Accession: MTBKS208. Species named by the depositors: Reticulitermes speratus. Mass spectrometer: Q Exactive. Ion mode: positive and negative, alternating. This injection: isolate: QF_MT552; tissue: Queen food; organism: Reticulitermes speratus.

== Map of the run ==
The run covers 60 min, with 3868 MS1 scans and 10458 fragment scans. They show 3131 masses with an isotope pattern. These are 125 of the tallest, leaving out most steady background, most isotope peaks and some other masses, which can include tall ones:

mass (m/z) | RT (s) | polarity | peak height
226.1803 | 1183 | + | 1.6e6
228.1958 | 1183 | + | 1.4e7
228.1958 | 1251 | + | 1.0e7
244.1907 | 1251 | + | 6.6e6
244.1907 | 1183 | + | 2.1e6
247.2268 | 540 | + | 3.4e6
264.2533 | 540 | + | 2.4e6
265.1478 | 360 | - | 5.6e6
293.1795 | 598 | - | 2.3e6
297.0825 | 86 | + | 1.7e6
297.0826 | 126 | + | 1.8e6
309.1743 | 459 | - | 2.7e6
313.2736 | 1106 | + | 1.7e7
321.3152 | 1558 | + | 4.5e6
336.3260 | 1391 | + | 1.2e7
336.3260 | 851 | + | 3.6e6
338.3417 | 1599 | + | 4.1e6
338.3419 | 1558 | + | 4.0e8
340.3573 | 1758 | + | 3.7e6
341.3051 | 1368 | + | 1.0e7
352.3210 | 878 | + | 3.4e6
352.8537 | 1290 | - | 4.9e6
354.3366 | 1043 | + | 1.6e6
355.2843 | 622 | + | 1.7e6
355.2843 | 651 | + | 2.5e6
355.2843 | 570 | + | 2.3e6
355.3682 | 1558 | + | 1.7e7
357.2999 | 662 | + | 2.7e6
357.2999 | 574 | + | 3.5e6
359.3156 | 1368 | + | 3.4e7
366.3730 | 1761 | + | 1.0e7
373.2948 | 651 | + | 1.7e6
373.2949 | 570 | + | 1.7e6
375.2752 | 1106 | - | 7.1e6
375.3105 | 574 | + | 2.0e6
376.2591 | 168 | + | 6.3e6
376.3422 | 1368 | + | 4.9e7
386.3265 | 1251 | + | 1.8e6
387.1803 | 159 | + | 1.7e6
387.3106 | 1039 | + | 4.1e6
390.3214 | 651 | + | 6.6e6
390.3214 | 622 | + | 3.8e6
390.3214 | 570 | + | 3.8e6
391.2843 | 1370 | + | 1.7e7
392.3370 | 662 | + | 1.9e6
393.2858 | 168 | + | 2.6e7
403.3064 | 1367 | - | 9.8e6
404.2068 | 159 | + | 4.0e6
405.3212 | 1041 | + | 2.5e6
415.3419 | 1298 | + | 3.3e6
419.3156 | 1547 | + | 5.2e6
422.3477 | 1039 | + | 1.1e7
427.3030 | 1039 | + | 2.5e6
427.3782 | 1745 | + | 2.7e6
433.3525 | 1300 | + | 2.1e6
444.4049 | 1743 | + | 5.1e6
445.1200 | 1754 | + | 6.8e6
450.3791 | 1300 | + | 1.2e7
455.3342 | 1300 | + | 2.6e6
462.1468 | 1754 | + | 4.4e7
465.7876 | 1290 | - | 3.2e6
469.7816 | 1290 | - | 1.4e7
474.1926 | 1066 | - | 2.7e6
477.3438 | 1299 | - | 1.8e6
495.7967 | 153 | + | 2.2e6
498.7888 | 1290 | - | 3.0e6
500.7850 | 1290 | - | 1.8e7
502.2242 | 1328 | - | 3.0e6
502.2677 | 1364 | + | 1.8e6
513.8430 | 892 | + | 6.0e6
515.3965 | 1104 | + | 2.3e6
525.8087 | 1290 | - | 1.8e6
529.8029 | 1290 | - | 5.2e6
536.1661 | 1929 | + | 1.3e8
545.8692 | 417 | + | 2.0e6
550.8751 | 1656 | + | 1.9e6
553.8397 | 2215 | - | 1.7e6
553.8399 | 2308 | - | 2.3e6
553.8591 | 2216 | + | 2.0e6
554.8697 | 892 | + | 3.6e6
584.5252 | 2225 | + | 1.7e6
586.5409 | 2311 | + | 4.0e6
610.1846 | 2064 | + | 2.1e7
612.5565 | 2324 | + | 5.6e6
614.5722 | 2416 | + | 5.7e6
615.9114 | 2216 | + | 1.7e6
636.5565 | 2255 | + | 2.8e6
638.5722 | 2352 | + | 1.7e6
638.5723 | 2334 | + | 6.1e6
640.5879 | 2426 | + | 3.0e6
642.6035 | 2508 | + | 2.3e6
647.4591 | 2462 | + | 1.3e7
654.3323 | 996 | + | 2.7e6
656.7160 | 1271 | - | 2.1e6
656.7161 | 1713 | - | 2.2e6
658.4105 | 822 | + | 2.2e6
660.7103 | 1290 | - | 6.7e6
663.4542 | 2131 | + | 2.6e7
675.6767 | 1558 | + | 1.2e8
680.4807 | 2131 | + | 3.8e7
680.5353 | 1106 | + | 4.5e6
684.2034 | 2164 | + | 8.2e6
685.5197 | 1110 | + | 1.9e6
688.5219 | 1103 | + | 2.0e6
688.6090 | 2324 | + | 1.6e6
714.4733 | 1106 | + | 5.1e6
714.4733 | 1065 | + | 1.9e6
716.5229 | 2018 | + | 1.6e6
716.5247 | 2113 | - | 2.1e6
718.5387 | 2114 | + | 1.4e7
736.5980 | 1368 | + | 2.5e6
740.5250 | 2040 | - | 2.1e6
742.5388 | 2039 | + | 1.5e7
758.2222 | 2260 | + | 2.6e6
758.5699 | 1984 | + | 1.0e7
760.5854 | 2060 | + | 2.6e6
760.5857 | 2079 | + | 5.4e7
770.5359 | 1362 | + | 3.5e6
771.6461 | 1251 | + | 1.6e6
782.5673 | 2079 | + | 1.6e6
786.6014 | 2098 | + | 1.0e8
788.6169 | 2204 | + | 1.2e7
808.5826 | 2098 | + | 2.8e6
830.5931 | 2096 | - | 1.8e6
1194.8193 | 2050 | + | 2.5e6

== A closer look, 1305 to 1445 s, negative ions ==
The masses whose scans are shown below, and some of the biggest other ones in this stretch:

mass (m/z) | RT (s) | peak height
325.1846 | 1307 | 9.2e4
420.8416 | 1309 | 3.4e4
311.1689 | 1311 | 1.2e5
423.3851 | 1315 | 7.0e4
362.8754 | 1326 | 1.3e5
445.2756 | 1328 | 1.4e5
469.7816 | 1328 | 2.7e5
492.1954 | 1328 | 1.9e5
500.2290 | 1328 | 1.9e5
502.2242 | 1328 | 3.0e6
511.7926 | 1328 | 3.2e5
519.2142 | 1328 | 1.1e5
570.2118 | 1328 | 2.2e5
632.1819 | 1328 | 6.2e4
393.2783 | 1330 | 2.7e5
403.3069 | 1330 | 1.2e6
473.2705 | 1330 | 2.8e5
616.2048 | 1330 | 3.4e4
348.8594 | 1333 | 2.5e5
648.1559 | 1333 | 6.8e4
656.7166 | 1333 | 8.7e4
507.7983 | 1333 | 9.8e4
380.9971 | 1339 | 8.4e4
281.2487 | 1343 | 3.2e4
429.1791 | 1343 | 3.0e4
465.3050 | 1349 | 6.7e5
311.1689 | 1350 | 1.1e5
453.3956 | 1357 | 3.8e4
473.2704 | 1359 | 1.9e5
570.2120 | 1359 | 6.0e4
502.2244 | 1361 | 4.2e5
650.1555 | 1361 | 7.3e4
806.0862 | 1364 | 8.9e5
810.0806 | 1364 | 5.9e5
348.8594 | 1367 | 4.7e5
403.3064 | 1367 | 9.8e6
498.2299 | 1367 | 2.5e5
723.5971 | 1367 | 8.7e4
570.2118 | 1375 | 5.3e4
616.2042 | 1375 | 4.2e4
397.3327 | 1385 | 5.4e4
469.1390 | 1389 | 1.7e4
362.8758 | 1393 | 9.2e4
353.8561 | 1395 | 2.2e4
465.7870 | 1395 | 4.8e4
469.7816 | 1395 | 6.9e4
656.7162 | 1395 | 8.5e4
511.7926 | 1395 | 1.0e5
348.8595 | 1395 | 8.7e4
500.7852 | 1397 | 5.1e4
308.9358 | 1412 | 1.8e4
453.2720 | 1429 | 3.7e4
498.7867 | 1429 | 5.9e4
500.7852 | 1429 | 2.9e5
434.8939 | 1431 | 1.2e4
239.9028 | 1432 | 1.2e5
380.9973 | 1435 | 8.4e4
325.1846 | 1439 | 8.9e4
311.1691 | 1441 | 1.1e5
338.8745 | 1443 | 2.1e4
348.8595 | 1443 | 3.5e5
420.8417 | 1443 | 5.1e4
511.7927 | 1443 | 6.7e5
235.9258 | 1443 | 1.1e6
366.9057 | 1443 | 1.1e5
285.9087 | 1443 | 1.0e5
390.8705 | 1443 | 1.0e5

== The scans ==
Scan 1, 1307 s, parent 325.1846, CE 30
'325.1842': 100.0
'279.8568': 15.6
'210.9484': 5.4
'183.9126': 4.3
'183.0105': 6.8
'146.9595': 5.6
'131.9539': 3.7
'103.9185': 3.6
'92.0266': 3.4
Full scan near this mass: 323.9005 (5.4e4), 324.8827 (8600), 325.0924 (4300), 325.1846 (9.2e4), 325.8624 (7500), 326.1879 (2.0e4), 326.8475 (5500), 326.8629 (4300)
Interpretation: Ion formula probably C18H29O3S-. This spectrum alone may not be enough to confirm it.

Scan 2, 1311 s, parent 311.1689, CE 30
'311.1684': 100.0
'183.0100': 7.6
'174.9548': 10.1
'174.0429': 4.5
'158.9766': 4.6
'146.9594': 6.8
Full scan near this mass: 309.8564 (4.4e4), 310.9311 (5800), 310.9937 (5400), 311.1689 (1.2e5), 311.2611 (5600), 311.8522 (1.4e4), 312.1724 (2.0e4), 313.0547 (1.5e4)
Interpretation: Ion formula probably C17H27O3S-. This spectrum alone may not be enough to confirm it.

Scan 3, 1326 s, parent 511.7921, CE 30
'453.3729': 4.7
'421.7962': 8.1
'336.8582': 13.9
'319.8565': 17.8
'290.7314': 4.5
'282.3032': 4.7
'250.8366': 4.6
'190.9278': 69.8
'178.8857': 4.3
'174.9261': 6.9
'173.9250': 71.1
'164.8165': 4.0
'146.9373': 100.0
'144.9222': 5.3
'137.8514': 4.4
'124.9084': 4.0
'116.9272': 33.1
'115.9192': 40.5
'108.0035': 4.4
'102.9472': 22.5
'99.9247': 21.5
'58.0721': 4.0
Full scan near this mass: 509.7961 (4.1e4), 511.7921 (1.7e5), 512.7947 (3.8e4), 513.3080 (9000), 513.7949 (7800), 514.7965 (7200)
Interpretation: Reads as inorganic or metal-containing ion.

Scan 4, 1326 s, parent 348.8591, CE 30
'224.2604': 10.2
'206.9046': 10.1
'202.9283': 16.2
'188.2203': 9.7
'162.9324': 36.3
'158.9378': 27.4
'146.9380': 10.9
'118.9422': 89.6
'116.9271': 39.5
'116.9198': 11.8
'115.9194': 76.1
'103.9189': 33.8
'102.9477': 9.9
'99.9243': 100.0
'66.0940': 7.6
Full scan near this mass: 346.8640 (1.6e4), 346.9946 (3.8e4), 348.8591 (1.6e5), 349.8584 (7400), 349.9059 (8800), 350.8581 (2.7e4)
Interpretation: Reads as inorganic or metal-containing ion.

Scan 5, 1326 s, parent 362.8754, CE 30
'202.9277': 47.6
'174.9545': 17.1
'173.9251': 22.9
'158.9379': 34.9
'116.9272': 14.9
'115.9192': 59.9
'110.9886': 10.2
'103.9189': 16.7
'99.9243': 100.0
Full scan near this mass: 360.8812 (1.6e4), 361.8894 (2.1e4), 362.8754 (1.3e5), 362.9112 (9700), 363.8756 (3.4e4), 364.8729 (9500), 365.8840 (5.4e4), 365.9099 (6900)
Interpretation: Reads as inorganic or metal-containing ion.

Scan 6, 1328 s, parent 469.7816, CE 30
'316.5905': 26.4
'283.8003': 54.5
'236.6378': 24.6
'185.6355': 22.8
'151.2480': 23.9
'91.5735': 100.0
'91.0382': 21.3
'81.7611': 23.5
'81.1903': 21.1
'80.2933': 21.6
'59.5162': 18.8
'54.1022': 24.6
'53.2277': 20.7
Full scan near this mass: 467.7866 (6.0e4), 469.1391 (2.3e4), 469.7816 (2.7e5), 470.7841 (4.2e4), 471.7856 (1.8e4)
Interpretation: Reads as inorganic or metal-containing ion. A better scan would help confirm this.

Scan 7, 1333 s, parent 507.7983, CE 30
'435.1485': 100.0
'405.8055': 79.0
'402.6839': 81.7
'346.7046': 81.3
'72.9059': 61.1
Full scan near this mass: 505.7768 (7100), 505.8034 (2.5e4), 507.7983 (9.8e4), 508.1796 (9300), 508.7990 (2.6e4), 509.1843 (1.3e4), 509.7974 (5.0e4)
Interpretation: Reads as inorganic or metal-containing ion.

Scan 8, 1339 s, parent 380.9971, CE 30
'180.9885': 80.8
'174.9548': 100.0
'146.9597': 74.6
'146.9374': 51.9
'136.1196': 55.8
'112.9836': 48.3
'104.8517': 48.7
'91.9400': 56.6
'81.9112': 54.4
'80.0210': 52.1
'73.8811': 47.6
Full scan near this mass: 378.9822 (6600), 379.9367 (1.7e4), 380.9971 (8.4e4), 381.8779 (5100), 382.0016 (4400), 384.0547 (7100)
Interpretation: Reads as inorganic or metal-containing ion.

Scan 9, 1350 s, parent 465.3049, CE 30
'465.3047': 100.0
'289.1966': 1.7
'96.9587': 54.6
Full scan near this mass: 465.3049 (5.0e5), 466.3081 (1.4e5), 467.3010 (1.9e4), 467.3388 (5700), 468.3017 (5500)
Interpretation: Ion formula probably C27H45O4S-.

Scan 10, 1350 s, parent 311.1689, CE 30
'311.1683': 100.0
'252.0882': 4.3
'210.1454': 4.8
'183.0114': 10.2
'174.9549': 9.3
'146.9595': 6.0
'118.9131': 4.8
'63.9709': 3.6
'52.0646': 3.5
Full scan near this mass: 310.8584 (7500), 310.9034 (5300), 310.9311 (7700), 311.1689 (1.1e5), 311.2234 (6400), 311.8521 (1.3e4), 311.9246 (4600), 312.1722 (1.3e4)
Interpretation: Ion formula probably C17H27O3S-. This spectrum alone may not be enough to confirm it.

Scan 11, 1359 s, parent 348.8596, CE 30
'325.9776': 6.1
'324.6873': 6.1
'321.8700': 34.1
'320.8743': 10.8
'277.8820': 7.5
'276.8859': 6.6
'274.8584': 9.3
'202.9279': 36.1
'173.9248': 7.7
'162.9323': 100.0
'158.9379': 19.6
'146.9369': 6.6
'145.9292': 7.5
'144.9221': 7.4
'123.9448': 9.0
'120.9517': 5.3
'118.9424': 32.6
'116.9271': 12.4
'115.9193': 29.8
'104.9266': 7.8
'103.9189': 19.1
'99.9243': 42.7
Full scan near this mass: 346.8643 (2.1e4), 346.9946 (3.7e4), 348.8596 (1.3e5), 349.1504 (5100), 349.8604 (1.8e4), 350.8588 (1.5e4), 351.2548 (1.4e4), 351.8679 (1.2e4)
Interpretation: Reads as inorganic or metal-containing ion.

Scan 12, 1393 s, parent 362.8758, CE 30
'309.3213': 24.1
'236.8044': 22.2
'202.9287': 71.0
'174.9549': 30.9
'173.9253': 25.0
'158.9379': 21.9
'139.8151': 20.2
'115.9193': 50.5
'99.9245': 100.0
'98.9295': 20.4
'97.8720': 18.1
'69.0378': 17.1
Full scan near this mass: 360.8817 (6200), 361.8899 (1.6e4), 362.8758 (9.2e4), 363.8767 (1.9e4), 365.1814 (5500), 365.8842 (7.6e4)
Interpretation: Reads as inorganic or metal-containing ion.

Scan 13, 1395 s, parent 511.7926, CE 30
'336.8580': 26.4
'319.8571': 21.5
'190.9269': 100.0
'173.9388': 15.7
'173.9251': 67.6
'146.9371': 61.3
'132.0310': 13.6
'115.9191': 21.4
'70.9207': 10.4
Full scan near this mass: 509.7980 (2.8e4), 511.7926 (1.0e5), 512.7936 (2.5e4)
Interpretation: Reads as inorganic or metal-containing ion.

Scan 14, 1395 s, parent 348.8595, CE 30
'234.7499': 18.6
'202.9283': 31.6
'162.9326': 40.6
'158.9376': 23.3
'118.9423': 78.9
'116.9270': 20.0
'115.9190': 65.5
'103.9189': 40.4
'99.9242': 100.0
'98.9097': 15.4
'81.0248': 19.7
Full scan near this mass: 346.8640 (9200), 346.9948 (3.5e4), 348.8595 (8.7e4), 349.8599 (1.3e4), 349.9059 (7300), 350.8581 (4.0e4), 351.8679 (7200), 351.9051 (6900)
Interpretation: Reads as inorganic or metal-containing ion.

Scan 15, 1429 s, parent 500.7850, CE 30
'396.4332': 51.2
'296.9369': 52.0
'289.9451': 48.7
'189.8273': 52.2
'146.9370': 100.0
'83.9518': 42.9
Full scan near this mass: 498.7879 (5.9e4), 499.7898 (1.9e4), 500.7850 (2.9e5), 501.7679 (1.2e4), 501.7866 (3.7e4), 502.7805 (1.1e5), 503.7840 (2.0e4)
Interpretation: Reads as inorganic or metal-containing ion.

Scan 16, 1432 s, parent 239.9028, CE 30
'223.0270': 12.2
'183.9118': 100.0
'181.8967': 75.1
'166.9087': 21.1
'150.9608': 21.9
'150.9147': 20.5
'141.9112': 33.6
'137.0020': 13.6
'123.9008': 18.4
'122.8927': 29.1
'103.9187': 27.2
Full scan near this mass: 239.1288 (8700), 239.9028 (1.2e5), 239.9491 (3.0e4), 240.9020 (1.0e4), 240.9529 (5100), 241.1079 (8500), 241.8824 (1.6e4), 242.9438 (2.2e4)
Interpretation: Reads as inorganic or metal-containing ion.

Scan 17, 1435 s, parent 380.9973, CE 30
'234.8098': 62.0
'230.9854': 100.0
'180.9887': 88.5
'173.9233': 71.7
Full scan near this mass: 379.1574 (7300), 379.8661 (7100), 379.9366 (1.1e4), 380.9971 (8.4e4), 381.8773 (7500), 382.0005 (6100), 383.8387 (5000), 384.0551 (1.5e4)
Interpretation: Reads as inorganic or metal-containing ion.

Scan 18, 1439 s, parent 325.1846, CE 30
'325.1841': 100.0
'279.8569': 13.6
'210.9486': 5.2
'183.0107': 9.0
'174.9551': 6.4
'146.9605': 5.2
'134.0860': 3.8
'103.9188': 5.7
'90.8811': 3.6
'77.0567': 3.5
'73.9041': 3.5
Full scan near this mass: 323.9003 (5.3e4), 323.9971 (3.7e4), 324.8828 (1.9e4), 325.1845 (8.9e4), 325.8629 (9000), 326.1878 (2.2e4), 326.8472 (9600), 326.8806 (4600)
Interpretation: Ion formula probably C18H29O3S-. This spectrum alone may not be enough to confirm it.

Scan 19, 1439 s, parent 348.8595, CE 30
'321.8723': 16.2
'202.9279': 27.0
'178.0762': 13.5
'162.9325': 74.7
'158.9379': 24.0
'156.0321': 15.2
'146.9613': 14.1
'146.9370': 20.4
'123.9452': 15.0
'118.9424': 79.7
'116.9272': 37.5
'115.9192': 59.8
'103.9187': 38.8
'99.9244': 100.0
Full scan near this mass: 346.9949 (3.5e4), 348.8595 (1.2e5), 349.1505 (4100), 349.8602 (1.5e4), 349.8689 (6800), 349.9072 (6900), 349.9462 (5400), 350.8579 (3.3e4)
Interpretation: Reads as inorganic or metal-containing ion.

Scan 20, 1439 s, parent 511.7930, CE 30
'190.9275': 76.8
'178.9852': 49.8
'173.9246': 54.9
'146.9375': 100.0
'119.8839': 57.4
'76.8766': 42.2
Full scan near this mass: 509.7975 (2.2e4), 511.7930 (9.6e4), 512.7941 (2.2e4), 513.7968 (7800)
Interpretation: Reads as inorganic or metal-containing ion.

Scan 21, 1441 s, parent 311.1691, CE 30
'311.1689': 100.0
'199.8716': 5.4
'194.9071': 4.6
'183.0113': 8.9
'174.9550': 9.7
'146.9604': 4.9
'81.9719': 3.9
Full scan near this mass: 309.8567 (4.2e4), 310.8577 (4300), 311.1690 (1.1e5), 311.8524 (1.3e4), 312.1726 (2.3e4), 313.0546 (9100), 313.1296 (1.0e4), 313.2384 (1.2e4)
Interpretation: Ion formula probably C17H27O3S-. This spectrum alone may not be enough to confirm it.

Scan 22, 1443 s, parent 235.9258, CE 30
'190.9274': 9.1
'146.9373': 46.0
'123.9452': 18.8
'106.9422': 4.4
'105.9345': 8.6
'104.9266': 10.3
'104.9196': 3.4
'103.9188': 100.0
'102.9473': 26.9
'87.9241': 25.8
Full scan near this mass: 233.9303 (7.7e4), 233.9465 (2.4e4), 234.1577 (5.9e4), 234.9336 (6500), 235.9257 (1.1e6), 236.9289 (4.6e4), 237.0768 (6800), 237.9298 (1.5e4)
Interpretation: Reads as inorganic or metal-containing ion.

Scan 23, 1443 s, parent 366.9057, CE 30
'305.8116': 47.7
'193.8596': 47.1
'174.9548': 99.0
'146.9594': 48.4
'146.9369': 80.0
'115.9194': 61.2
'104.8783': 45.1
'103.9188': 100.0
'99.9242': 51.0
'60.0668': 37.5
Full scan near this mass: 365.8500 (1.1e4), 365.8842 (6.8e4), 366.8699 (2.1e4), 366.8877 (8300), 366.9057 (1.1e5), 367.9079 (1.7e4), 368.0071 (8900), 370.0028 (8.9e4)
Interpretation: Reads as inorganic or metal-containing ion.

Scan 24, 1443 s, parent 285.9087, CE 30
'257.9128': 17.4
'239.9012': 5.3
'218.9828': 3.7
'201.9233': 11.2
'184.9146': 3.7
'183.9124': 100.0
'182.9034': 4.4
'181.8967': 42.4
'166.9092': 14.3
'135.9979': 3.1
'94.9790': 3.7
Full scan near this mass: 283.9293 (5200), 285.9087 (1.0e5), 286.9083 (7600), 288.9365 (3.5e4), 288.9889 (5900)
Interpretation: Reads as inorganic or metal-containing ion.

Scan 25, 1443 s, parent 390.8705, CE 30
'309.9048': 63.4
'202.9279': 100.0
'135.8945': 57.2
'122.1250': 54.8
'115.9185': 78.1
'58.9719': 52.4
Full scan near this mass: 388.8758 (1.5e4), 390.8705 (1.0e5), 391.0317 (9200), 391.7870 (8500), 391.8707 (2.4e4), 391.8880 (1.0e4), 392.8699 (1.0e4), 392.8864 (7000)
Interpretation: Reads as inorganic or metal-containing ion.

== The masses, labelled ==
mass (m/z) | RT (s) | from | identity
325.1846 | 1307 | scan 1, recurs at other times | tentatively C18H29O3S- (perhaps background, or a peak's tail)
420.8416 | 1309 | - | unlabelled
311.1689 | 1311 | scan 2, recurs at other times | tentatively C17H27O3S- (perhaps background, or a peak's tail)
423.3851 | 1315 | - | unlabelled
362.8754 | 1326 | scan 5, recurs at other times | probably an inorganic or metal-containing ion (perhaps background, or a peak's tail)
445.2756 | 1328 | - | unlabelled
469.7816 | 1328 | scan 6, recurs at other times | probably an inorganic or metal-containing ion (perhaps background, or a peak's tail)
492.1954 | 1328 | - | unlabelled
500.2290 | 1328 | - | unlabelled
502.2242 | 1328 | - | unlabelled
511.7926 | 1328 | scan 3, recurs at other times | probably an inorganic or metal-containing ion (perhaps background, or a peak's tail)
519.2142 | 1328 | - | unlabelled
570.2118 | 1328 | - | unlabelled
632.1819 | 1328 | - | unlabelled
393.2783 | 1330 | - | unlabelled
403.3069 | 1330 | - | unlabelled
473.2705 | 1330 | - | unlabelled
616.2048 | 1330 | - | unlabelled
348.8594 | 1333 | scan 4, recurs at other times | probably an inorganic or metal-containing ion (perhaps background, or a peak's tail)
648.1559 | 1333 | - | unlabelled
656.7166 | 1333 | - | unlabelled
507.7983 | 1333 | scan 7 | probably an inorganic or metal-containing ion
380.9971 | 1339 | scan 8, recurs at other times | probably an inorganic or metal-containing ion (perhaps background, or a peak's tail)
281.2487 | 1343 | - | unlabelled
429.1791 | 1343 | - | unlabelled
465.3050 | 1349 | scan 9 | tentatively C27H45O4S-
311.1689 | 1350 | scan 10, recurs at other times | tentatively C17H27O3S- (perhaps background, or a peak's tail)
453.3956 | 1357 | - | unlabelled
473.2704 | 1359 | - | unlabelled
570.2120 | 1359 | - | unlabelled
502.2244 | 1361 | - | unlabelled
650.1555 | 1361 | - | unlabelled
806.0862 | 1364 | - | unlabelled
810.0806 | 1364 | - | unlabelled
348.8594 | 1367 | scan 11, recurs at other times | probably an inorganic or metal-containing ion (perhaps background, or a peak's tail)
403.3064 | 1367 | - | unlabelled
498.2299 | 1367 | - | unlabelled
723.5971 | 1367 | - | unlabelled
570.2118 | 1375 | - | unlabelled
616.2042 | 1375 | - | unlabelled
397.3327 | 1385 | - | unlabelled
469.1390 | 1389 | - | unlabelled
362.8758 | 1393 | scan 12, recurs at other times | probably an inorganic or metal-containing ion (perhaps background, or a peak's tail)
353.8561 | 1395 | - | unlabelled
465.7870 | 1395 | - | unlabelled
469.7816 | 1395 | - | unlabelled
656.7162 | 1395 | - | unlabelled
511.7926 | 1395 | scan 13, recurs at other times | probably an inorganic or metal-containing ion (perhaps background, or a peak's tail)
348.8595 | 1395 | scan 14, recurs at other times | probably an inorganic or metal-containing ion (perhaps background, or a peak's tail)
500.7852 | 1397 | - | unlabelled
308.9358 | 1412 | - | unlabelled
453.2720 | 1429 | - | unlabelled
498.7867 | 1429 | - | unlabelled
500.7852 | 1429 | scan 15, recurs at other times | probably an inorganic or metal-containing ion (perhaps background, or a peak's tail)
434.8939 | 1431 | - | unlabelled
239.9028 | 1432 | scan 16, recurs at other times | probably an inorganic or metal-containing ion (perhaps background, or a peak's tail)
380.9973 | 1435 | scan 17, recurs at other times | probably an inorganic or metal-containing ion (perhaps background, or a peak's tail)
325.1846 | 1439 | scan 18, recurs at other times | tentatively C18H29O3S- (perhaps background, or a peak's tail)
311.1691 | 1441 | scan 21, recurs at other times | tentatively C17H27O3S- (perhaps background, or a peak's tail)
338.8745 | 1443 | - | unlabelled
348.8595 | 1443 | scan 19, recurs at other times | probably an inorganic or metal-containing ion (perhaps background, or a peak's tail)
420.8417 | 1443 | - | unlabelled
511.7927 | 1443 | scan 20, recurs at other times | probably an inorganic or metal-containing ion (perhaps background, or a peak's tail)
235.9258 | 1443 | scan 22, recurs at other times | probably an inorganic or metal-containing ion (perhaps background, or a peak's tail)
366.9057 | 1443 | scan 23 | probably an inorganic or metal-containing ion
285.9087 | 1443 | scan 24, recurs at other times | probably an inorganic or metal-containing ion (perhaps background, or a peak's tail)
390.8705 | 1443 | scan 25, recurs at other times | probably an inorganic or metal-containing ion (perhaps background, or a peak's tail)